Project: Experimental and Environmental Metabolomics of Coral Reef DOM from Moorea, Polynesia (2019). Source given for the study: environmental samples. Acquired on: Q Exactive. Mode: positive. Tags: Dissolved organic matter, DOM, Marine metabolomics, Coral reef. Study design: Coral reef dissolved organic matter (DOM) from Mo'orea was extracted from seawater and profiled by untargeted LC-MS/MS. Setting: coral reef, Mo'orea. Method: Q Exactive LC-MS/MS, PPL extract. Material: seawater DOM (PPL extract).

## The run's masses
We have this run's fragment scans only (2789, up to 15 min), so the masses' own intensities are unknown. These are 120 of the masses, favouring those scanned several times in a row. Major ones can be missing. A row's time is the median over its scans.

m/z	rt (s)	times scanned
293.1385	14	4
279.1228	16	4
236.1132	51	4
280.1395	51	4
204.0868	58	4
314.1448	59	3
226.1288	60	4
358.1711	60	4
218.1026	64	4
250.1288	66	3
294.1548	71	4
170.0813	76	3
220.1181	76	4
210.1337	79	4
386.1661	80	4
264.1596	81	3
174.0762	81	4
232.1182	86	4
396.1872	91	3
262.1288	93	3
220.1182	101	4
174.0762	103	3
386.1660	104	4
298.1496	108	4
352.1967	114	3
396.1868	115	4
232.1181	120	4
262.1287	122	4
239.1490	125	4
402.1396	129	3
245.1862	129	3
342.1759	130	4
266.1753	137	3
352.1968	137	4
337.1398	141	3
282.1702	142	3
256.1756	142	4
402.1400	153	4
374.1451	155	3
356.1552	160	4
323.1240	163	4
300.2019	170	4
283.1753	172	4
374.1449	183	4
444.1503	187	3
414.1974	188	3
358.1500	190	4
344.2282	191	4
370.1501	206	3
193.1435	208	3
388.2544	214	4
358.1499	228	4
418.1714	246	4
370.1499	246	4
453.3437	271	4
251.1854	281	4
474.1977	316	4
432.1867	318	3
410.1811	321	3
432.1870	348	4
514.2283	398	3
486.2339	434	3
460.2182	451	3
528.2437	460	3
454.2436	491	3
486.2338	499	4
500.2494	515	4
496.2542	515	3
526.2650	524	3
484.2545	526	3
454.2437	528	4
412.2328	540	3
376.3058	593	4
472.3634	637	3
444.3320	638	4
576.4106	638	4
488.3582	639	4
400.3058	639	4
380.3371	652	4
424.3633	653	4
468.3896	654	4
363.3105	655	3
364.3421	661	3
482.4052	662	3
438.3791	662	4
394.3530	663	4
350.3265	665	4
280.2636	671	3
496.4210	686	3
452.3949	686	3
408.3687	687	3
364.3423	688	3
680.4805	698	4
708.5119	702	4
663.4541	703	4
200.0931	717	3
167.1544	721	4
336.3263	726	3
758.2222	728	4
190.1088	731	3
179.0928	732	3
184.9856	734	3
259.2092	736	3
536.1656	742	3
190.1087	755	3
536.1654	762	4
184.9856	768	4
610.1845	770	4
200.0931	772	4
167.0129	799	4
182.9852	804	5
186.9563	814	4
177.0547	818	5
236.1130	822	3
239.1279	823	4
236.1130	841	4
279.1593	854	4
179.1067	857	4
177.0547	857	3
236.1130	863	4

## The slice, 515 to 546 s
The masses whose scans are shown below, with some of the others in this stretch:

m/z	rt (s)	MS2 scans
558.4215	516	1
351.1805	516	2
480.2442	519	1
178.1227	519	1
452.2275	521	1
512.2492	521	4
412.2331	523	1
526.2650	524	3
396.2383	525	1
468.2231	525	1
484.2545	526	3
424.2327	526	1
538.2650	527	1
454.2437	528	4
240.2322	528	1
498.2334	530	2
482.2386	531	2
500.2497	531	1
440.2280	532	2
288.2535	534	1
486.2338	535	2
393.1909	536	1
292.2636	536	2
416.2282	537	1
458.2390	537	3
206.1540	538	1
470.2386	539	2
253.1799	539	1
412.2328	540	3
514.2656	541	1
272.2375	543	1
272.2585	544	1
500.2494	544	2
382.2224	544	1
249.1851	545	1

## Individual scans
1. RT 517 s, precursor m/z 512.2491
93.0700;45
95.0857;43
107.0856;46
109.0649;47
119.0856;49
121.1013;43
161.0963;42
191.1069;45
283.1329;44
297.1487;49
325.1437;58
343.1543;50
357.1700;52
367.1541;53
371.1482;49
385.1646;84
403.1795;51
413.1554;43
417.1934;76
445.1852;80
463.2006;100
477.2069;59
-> Ion C25H38NO10+, likely [M+NH4]+ of C25H34O10; structure open. Estimated probability 0.96.
Peak assignments:
- 93.0700 C7H9+
- 95.0857 C7H11+
- 107.0856 C8H11+
- 109.0649 C7H9O+
- 119.0856 C9H11+
- 121.1013 C9H13+
- 161.0963 C11H13O+
- 191.1069 C12H15O2+
- 367.1541 C22H23O5+
- 385.1646 C22H25O6+
- 445.1852 C24H29O8+

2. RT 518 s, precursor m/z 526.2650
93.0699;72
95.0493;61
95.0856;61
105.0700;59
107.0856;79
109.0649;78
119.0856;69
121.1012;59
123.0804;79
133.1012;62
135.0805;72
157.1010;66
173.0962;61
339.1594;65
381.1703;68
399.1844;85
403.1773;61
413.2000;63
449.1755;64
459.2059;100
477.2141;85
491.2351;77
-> Ion formula probably C26H40NO10+. Estimated probability 0.56.
Peak assignments:
- 93.0699 C7H9+
- 95.0493 C6H7O+
- 95.0856 C7H11+
- 105.0700 C8H9+
- 107.0856 C8H11+
- 109.0649 C7H9O+
- 119.0856 C9H11+
- 121.1012 C9H13+
- 123.0804 C8H11O+
- 133.1012 C10H13+
- 135.0805 C9H11O+
- 157.1010 C12H13+
- 173.0962 C12H13O+
- 381.1703 C23H25O5+

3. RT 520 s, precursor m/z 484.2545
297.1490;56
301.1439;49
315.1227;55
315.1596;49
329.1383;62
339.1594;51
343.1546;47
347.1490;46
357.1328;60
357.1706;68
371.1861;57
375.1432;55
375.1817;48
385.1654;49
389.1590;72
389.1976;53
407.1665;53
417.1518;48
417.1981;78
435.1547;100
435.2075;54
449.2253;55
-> Ion formula probably C24H38NO9+.

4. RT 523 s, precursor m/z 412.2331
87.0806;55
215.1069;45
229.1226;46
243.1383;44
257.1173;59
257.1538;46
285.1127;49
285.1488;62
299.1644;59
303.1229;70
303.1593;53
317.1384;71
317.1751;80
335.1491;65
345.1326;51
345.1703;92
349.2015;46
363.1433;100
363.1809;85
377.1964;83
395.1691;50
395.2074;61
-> Ion C21H34NO7+, likely [M+NH4]+ of C21H30O7; structure open. Estimated probability 0.95.
Peak assignments:
- 87.0806 C5H11O+
- 215.1069 C14H15O2+
- 285.1488 C18H21O3+
- 299.1644 C19H23O3+
- 303.1593 C18H23O4+
- 317.1384 C18H21O5+
- 317.1751 C19H25O4+
- 335.1491 C18H23O6+
- 345.1703 C20H25O5+
- 349.2015 C20H29O5+ loss of CH5NO2
- 363.1809 C20H27O6+
- 377.1964 C21H29O6+ loss of H2O + NH3
- 395.2074 C21H31O7+ loss of NH3

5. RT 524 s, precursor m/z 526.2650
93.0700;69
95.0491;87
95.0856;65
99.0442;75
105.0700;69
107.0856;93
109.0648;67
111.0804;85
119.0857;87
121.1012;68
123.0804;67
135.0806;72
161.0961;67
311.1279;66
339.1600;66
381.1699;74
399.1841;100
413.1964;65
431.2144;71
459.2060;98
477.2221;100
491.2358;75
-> Ion formula probably C26H40NO10+. Estimated probability 0.56.
Peak assignments:
- 93.0700 C7H9+
- 95.0491 C6H7O+
- 95.0856 C7H11+
- 99.0442 C5H7O2+
- 105.0700 C8H9+
- 107.0856 C8H11+
- 109.0648 C7H9O+
- 111.0804 C7H11O+
- 119.0857 C9H11+
- 121.1012 C9H13+
- 123.0804 C8H11O+
- 135.0806 C9H11O+
- 161.0961 C11H13O+
- 381.1699 C23H25O5+
- 413.1964 C24H29O6+
- 431.2144 C20H33NO9+•

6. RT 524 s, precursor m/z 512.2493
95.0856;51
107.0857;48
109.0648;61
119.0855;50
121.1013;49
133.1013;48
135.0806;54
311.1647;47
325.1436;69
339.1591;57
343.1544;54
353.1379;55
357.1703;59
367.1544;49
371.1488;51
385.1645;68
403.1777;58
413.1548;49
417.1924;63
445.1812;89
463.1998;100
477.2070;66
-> Ion C25H38NO10+, likely [M+NH4]+ of C25H34O10; structure open. Estimated probability 0.97.
Peak assignments:
- 95.0856 C7H11+
- 107.0857 C8H11+
- 109.0648 C7H9O+
- 119.0855 C9H11+
- 121.1013 C9H13+
- 133.1013 C10H13+
- 135.0806 C9H11O+
- 367.1544 C22H23O5+
- 385.1645 C22H25O6+
- 417.1924 C23H29O7+

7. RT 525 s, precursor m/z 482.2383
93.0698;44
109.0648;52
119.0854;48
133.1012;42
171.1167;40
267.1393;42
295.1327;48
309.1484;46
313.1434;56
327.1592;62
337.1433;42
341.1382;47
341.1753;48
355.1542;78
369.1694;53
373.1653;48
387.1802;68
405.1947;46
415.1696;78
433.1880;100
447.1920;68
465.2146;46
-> Ion C24H36NO9+, likely [M+NH4]+ of C24H32O9; structure open. Estimated probability 0.96.
Peak assignments:
- 93.0698 C7H9+
- 109.0648 C7H9O+
- 119.0854 C9H11+
- 133.1012 C10H13+
- 171.1167 C13H15+
- 337.1433 C21H21O4+
- 341.1753 C21H25O4+
- 355.1542 C21H23O5+
- 369.1694 C22H25O5+
- 373.1653 C21H25O6+
- 387.1802 C22H27O6+

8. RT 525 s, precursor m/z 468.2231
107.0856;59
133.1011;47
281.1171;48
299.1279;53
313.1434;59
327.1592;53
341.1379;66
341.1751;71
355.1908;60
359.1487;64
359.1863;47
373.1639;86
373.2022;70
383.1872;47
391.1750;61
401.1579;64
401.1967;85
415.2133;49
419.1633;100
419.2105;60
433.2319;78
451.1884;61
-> Ion C23H34NO9+, likely [M+NH4]+ of C23H30O9; structure open. Estimated probability 0.91.
Peak assignments:
- 107.0856 C8H11+
- 133.1011 C10H13+
- 327.1592 C20H23O4+
- 341.1379 C20H21O5+
- 341.1751 C21H25O4+
- 355.1908 C22H27O4+
- 359.1487 C20H23O6+
- 359.1863 C21H27O5+ loss of C2H7NO4
- 373.1639 C21H25O6+
- 373.2022 C22H29O5+ loss of CH5NO4
- 391.1750 C21H27O7+ loss of C2H7NO2

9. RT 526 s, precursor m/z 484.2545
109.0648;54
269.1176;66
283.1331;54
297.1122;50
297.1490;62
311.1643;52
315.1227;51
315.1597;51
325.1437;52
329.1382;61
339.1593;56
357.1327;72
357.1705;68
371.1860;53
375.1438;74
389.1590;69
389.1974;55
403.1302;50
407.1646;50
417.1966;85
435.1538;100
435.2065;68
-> The ion is C24H38NO9+. A better scan would help confirm this. Some main peaks are unassigned, so the spectrum may be mixed.

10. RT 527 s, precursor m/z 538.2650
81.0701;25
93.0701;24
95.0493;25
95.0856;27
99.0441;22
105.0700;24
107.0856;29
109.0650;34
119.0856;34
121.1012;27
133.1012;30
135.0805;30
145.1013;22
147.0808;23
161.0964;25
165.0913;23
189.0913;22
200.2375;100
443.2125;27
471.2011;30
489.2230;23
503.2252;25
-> Ion formula probably C27H40NO10+. Estimated probability 0.72.
Peak assignments:
- 81.0701 C6H9+
- 93.0701 C7H9+
- 95.0493 C6H7O+
- 95.0856 C7H11+
- 99.0441 C5H7O2+
- 105.0700 C8H9+
- 107.0856 C8H11+
- 109.0650 C7H9O+
- 119.0856 C9H11+
- 121.1012 C9H13+
- 133.1012 C10H13+
- 135.0805 C9H11O+
- 145.1013 C11H13+
- 147.0808 C10H11O+
- 161.0964 C11H13O+
- 165.0913 C10H13O2+
- 189.0913 C12H13O2+
- 200.2375 C13H30N+
- 471.2011 C26H31O8+

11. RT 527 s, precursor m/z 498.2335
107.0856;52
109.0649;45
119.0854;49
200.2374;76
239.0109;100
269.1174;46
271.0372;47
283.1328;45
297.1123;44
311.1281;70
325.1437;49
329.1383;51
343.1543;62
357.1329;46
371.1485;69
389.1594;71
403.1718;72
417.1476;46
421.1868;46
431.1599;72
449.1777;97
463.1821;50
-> Ion formula probably C24H36NO10+. A better scan would help confirm this. Estimated probability 0.88.
Peak assignments:
- 107.0856 C8H11+
- 109.0649 C7H9O+
- 119.0854 C9H11+
- 200.2374 C13H30N+
- 269.1174 C17H17O3+
- 371.1485 C21H23O6+
- 389.1594 C21H25O7+
- 421.1868 C22H29O8+ loss of C2H7NO2

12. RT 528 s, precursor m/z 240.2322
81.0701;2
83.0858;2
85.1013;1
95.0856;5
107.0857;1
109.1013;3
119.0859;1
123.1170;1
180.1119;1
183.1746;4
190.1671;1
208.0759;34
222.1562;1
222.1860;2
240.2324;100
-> The ion is C15H30NO+.

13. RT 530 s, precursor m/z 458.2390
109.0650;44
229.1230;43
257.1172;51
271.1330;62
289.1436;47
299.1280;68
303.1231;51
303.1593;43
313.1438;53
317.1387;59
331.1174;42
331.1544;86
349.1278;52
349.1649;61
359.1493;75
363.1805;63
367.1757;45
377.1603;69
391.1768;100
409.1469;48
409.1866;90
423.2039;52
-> Probably not a sample metabolite as such: calcium adduct ion, CaC17H39N4O6Na+. Estimated probability 0.77.

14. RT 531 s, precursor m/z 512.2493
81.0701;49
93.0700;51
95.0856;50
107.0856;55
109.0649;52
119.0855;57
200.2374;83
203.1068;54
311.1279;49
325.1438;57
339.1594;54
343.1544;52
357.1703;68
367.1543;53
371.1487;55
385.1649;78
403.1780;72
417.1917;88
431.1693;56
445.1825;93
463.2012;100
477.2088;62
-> The ion is C25H38NO10+. Estimated probability 1.00.
Peak assignments:
- 81.0701 C6H9+
- 93.0700 C7H9+
- 95.0856 C7H11+
- 107.0856 C8H11+
- 109.0649 C7H9O+
- 119.0855 C9H11+
- 200.2374 C13H30N+
- 203.1068 C13H15O2+
- 367.1543 C22H23O5+
- 385.1649 C22H25O6+
- 417.1917 C23H29O7+
- 431.1693 C23H27O8+

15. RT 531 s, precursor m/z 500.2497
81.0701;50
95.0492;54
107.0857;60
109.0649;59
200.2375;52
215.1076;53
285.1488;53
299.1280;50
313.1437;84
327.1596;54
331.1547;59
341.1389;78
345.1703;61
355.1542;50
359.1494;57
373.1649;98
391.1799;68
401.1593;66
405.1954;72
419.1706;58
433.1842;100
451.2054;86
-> The ion is C24H38NO10+. Estimated probability 0.98.
Peak assignments:
- 81.0701 C6H9+
- 95.0492 C6H7O+
- 107.0857 C8H11+
- 109.0649 C7H9O+
- 200.2375 C13H30N+
- 215.1076 C14H15O2+
- 355.1542 C21H23O5+
- 373.1649 C21H25O6+
- 401.1593 C22H25O7+
- 419.1706 C22H27O8+

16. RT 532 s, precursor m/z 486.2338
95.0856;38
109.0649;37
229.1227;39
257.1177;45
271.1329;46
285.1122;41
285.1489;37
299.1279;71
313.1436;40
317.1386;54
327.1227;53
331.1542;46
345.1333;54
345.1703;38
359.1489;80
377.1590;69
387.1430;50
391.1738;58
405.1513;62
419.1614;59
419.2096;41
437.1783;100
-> Ion C23H36NO10+, likely [M+NH4]+ of C23H32O10; structure open. Estimated probability 0.92.
Peak assignments:
- 95.0856 C7H11+
- 109.0649 C7H9O+
- 229.1227 C15H17O2+
- 257.1177 C16H17O3+
- 345.1703 C20H25O5+
- 359.1489 C20H23O6+
- 377.1590 C20H25O7+
- 387.1430 C21H23O7+

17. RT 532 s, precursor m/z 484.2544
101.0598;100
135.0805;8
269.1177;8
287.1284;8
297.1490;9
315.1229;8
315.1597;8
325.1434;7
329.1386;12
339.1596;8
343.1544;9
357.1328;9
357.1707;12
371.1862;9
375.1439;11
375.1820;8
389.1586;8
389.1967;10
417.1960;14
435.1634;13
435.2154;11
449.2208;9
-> Ion C24H38NO9+, likely [M+NH4]+ of C24H34O9; structure open. A better scan would help confirm this. Estimated probability 0.93.
Peak assignments:
- 101.0598 C5H9O2+
- 135.0805 C9H11O+
- 339.1596 C21H23O4+
- 357.1707 C21H25O5+
- 371.1862 C22H27O5+
- 389.1586 C21H25O7+
- 389.1967 C22H29O6+

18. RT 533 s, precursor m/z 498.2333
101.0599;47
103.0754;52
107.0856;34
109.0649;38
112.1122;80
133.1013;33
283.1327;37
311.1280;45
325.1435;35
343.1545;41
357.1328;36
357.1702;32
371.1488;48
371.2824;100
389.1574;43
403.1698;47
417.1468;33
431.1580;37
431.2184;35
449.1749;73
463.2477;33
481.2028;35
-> Ion formula probably C24H36NO10+. Estimated probability 0.61.
Peak assignments:
- 101.0599 C5H9O2+
- 103.0754 C5H11O2+
- 107.0856 C8H11+
- 109.0649 C7H9O+
- 133.1013 C10H13+
- 357.1702 C21H25O5+
- 371.1488 C21H23O6+

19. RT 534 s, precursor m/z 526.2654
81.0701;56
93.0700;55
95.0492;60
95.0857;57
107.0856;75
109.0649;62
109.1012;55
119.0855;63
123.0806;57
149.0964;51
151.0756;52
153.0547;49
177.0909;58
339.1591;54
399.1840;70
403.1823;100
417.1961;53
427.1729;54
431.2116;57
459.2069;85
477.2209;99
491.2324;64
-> Ion formula probably C26H40NO10+. Estimated probability 0.56.
Peak assignments:
- 81.0701 C6H9+
- 93.0700 C7H9+
- 95.0492 C6H7O+
- 95.0857 C7H11+
- 107.0856 C8H11+
- 109.0649 C7H9O+
- 109.1012 C8H13+
- 119.0855 C9H11+
- 123.0806 C8H11O+
- 149.0964 C10H13O+
- 151.0756 C9H11O2+
- 153.0547 C8H9O3+
- 177.0909 C11H13O2+

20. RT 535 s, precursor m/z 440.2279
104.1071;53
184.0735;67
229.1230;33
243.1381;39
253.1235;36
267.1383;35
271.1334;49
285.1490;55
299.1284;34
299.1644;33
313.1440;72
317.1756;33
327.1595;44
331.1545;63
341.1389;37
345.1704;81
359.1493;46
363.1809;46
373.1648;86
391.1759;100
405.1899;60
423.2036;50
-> Precursor loses H2O + NH3 to 405.1899. Tentative formulas, best first: C22H34NO8+, score 0.76. Under C22H34NO8+: peaks explained: 405.1899 C22H29O7+, 391.1759 C21H27O7+, 373.1648 C21H25O6+, 363.1809 C20H27O6+, 359.1493 C20H23O6+, 345.1704 C20H25O5+, 341.1389 C20H21O5+, 331.1545 C19H23O5+, 327.1595 C20H23O4+, 317.1756 C19H25O4+, 313.1440 C19H21O4+, 299.1644 C19H23O3+, 243.1381 C16H19O2+, 229.1230 C15H17O2+.

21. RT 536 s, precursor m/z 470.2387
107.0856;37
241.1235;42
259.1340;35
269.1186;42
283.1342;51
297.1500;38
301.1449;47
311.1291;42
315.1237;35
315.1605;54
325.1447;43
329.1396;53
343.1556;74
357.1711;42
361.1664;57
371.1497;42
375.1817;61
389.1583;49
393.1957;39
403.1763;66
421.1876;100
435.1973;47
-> Ion C23H36NO9+, likely [M+NH4]+ of C23H32O9; structure open.

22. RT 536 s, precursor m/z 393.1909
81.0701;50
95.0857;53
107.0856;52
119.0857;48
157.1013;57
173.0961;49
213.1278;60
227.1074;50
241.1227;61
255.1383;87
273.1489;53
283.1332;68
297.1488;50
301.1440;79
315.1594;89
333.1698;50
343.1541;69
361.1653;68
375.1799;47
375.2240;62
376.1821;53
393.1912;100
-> Ion C21H29O7+, likely [M+H]+ of C21H28O7; structure open. Estimated probability 0.81.
Peak assignments:
- 81.0701 C6H9+
- 95.0857 C7H11+
- 107.0856 C8H11+
- 119.0857 C9H11+
- 157.1013 C12H13+
- 173.0961 C12H13O+
- 213.1278 C15H17O+ loss of C6H12O6
- 227.1074 C15H15O2+ loss of C6H14O5
- 241.1227 C16H17O2+ loss of C5H12O5
- 255.1383 C17H19O2+ loss of C4H10O5
- 273.1489 C17H21O3+ loss of C4H8O4
- 283.1332 C18H19O3+
- 297.1488 C19H21O3+
- 301.1440 C18H21O4+ loss of C3H8O3
- 315.1594 C19H23O4+ loss of C2H6O3
- 333.1698 C19H25O5+ loss of C2H4O2
- 343.1541 C20H23O5+
- 361.1653 C20H25O6+ loss of CH4O
- 375.1799 C21H27O6+ loss of H2O
- 393.1912 precursor

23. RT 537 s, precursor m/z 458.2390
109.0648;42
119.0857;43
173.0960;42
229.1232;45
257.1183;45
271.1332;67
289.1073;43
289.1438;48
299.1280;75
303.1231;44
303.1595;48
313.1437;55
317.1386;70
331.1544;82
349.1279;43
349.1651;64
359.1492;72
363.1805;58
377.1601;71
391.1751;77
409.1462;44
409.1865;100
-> Ion C22H36NO9+, likely [M+NH4]+ of C22H32O9; structure open. Estimated probability 0.89.
Peak assignments:
- 109.0648 C7H9O+
- 119.0857 C9H11+
- 173.0960 C12H13O+
- 229.1232 C15H17O2+
- 313.1437 C19H21O4+
- 331.1544 C19H23O5+
- 349.1651 C19H25O6+
- 359.1492 C20H23O6+
- 363.1805 C20H27O6+
- 377.1601 C20H25O7+
- 391.1751 C21H27O7+
- 409.1865 C21H29O8+

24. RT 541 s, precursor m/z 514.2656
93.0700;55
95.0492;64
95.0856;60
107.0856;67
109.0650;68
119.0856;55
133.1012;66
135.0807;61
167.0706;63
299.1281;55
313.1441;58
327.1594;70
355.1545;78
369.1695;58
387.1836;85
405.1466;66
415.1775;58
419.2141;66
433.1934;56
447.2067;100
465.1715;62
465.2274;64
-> The ion is C25H40NO10+. A better scan would help confirm this. Estimated probability 0.93.
Peak assignments:
- 93.0700 C7H9+
- 95.0492 C6H7O+
- 95.0856 C7H11+
- 107.0856 C8H11+
- 109.0650 C7H9O+
- 119.0856 C9H11+
- 133.1012 C10H13+
- 135.0807 C9H11O+
- 167.0706 C9H11O3+
- 369.1695 C22H25O5+
- 419.2141 C19H33NO9+•
- 433.1934 C19H31NO10+•

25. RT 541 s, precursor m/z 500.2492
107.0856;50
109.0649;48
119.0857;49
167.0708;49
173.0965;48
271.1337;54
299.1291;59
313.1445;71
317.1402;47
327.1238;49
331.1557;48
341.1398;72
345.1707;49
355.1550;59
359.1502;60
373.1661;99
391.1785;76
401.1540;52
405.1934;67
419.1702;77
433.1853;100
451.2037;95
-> Ion C24H38NO10+, likely [M+NH4]+ of C24H34O10; structure open. Estimated probability 0.86.
Peak assignments:
- 107.0856 C8H11+
- 109.0649 C7H9O+
- 119.0857 C9H11+
- 167.0708 C9H11O3+
- 173.0965 C12H13O+
- 271.1337 C17H19O3+
- 355.1550 C21H23O5+
- 419.1702 C22H27O8+
- 433.1853 C23H29O8+

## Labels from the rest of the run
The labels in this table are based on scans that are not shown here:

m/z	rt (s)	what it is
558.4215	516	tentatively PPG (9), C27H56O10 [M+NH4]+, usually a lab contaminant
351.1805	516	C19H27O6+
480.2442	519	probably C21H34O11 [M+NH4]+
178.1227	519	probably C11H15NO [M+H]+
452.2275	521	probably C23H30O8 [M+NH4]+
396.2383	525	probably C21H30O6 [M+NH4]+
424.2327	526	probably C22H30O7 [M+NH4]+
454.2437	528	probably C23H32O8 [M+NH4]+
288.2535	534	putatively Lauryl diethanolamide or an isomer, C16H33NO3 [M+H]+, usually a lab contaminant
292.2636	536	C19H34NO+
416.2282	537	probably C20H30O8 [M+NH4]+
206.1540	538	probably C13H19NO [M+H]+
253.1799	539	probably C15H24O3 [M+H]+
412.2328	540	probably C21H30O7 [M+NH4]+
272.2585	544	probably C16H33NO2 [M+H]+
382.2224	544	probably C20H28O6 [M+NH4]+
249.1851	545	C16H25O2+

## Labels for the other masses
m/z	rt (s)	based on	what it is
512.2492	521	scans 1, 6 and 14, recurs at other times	probably C25H34O10 [M+NH4]+ (perhaps background, or a peak's tail)
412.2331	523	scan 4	probably C21H30O7 [M+NH4]+
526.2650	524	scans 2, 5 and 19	tentatively C26H40NO10+
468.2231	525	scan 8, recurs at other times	probably C23H30O9 [M+NH4]+ (perhaps background, or a peak's tail)
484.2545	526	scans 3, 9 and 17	probably C24H34O9 [M+NH4]+
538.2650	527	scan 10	tentatively C27H40NO10+
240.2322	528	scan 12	probably C15H30NO+
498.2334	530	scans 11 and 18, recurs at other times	tentatively C24H36NO10+ (perhaps background, or a peak's tail)
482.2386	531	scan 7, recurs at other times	probably C24H32O9 [M+NH4]+ (perhaps background, or a peak's tail)
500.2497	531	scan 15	C24H38NO10+
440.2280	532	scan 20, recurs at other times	unknown (perhaps background, or a peak's tail)
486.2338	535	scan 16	probably C23H32O10 [M+NH4]+
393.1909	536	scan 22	probably C21H28O7 [M+H]+
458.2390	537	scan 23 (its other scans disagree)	probably C22H32O9 [M+NH4]+
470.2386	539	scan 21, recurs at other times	probably C23H32O9 [M+NH4]+ (perhaps background, or a peak's tail)
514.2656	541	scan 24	probably C25H40NO10+
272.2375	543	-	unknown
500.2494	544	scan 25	probably C24H34O10 [M+NH4]+